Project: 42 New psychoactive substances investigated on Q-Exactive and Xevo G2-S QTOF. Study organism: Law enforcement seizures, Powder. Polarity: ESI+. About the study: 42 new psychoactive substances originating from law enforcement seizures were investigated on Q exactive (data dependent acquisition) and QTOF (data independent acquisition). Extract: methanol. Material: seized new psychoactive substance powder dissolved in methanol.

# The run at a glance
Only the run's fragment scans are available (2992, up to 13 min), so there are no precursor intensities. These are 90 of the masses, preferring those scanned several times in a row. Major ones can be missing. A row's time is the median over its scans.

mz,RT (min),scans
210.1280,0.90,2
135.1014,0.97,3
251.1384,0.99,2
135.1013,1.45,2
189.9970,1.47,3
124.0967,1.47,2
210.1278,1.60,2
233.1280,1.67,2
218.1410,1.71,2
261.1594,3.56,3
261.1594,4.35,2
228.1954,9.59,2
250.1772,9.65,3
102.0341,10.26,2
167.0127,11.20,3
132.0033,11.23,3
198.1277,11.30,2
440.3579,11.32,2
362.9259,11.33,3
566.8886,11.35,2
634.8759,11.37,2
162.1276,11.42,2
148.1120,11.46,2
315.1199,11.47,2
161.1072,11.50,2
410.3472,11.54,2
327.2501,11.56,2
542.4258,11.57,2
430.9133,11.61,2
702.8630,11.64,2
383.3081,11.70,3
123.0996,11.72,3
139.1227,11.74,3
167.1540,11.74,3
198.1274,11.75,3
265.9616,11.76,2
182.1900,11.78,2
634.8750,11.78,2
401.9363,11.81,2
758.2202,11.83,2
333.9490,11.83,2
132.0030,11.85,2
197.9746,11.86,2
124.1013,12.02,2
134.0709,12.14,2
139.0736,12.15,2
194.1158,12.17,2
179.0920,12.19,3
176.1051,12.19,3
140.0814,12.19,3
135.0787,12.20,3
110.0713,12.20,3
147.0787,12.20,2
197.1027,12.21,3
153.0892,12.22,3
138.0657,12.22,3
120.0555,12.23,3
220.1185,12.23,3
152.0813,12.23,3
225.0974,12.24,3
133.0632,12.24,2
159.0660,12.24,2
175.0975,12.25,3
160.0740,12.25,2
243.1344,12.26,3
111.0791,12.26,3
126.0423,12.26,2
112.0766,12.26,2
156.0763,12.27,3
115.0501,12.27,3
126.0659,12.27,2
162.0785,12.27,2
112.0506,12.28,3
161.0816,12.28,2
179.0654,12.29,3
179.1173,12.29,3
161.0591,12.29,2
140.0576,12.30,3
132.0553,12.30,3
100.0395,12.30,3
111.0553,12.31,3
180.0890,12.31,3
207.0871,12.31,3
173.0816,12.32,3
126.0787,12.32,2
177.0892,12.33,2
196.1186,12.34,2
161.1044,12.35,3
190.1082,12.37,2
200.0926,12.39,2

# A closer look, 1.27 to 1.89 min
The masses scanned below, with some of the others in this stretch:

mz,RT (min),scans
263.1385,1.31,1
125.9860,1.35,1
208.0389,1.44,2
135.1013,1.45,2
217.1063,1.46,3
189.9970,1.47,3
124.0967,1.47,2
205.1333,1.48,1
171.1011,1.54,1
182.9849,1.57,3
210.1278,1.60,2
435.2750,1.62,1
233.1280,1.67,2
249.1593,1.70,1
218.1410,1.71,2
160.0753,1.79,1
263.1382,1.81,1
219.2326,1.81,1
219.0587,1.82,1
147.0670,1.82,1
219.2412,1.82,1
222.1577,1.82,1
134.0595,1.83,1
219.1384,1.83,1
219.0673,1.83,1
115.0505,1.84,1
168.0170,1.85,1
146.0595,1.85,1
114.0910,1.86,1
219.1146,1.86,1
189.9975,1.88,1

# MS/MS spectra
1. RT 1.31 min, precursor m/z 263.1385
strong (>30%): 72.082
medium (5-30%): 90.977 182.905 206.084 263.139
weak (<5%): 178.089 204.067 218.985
Ion formula probably C17H20NaO+. This ion alone may not settle the call. Much of the strong signal is not assigned to this ion.

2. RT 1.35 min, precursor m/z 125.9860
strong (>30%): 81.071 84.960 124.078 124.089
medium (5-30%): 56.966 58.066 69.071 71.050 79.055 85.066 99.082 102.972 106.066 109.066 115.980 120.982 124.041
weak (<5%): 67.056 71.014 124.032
Formula: undetermined. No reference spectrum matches.

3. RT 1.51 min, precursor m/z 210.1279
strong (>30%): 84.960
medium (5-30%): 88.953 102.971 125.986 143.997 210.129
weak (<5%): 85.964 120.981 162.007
Likely calcium adduct ion: CaC11H22O+. Confidence 0.54.

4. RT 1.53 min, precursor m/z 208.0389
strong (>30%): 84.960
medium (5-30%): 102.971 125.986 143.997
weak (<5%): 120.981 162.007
Likely calcium adduct ion: CaC7H10N3O2+. Confidence 0.80.

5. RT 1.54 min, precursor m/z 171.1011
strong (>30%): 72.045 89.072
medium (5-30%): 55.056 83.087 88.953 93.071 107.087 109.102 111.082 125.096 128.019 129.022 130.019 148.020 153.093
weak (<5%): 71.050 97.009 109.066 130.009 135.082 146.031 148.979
Ion formula probably C9H15O3+. This ion alone may not settle the call. Much of the strong signal is not assigned to this ion.

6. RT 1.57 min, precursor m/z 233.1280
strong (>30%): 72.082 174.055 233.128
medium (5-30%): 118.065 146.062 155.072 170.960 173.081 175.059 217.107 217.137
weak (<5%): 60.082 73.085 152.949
Losses from the precursor: C3H9N to 174.055. Tentative formulas, best first: C13H17N2O2+, score 0.76. The first would be C13H16N2O2 as [M+H]+. If C13H17N2O2+: peaks explained: 174.055 C10H8NO2+, 146.062 C9H8NO+, 118.065 C8H8N+, 72.082 C4H10N+, 60.082 C3H10N+. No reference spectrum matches.

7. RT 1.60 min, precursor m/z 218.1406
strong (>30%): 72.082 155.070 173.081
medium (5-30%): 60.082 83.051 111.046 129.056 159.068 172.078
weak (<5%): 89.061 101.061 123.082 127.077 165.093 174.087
Losses from the precursor: C3H9N to 159.068. Fragments with one fitting formula: 83.051 C5H7O+, 72.082 C4H10N+, 60.082 C3H10N+. Tentative formulas, best first: C10H20NO4+, score 0.31. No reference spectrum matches.

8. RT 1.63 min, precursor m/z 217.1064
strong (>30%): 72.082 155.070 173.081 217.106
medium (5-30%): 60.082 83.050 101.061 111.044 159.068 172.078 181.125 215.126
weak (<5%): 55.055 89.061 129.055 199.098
Composition C10H17O5+; not identified further. A better scan would help confirm this. Much of the strong signal is not assigned to this ion.

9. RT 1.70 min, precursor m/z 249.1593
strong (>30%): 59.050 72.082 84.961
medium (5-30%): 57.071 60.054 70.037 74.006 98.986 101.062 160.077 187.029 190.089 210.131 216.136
Fragments with one fitting formula: 101.062 C5H9O2+, 72.082 C4H10N+, 59.050 C3H7O+, 57.071 C4H9+. Formula: undetermined. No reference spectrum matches.

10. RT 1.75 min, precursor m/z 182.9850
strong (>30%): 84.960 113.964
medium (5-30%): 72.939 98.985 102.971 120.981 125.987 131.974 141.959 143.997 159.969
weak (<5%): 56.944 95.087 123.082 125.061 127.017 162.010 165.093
Likely inorganic or metal-containing ion. A better scan would help confirm this. Confidence 0.76.

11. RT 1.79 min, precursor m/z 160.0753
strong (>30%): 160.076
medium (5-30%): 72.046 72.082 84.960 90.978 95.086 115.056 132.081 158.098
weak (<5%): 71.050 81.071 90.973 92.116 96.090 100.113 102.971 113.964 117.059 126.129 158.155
Ion formula probably C10H10NO+. May be an in-source fragment.

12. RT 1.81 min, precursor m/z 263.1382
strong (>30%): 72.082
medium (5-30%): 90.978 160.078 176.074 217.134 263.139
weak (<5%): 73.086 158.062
Ion formula probably C17H20NaO+. This ion alone may not settle the call. Much of the strong signal is not assigned to this ion.

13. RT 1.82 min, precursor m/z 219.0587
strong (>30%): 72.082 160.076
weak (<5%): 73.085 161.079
Ion formula probably C11H11N2OS+.

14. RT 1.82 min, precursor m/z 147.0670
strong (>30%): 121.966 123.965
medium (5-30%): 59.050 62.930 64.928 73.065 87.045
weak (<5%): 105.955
Fragments with one fitting formula: 87.045 C4H7O2+, 59.050 C3H7O+. Formula: undetermined. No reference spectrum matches.

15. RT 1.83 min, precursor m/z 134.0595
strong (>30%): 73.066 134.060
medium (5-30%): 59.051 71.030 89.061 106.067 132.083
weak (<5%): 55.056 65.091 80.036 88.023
Ion formula probably C8H8NO+. The call may need more than this one scan.

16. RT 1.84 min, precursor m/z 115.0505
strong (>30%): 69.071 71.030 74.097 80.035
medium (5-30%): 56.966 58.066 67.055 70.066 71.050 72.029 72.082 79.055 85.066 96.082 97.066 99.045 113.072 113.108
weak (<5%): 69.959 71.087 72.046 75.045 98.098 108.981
Ion formula probably C4H7N2O2+.

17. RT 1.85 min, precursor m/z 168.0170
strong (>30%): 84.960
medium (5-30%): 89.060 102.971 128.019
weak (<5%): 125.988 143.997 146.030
Likely inorganic or metal-containing ion. Confidence 0.80.

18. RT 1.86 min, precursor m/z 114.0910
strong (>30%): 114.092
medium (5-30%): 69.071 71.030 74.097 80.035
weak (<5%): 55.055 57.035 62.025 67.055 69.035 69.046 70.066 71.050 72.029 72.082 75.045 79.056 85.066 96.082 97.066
Ion C6H12NO+, likely [M+H]+ of C6H11NO; structure open.

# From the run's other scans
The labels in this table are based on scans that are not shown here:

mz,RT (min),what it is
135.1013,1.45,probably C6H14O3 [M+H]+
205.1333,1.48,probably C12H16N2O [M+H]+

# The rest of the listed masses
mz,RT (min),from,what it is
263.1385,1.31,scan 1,tentatively C17H20NaO+ (the spectrum may be mixed)
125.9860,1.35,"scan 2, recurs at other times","unlabelled (perhaps background, or a peak's tail)"
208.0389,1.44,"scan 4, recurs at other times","probably a calcium adduct ion (perhaps background, or a peak's tail)"
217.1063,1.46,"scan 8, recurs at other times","probably C10H17O5+ (the spectrum may be mixed) (perhaps background, or a peak's tail)"
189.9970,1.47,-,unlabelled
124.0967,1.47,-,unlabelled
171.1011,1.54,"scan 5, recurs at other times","tentatively C9H15O3+ (the spectrum may be mixed) (perhaps background, or a peak's tail)"
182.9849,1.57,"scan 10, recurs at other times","probably an inorganic or metal-containing ion (perhaps background, or a peak's tail)"
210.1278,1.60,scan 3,probably a calcium adduct ion
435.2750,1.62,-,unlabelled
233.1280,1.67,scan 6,unlabelled
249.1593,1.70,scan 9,unlabelled
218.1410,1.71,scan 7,unlabelled
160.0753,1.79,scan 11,tentatively C10H10NO+
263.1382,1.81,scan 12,tentatively C17H20NaO+ (the spectrum may be mixed)
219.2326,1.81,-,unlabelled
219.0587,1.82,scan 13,tentatively C11H11N2OS+
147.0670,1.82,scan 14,unlabelled
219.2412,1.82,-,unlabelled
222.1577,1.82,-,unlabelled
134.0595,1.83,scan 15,tentatively C8H8NO+
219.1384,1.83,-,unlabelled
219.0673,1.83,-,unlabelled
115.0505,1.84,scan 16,tentatively C4H7N2O2+
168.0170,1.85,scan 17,probably an inorganic or metal-containing ion
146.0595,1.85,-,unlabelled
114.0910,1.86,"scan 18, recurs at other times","probably C6H11NO [M+H]+ (perhaps background, or a peak's tail)"
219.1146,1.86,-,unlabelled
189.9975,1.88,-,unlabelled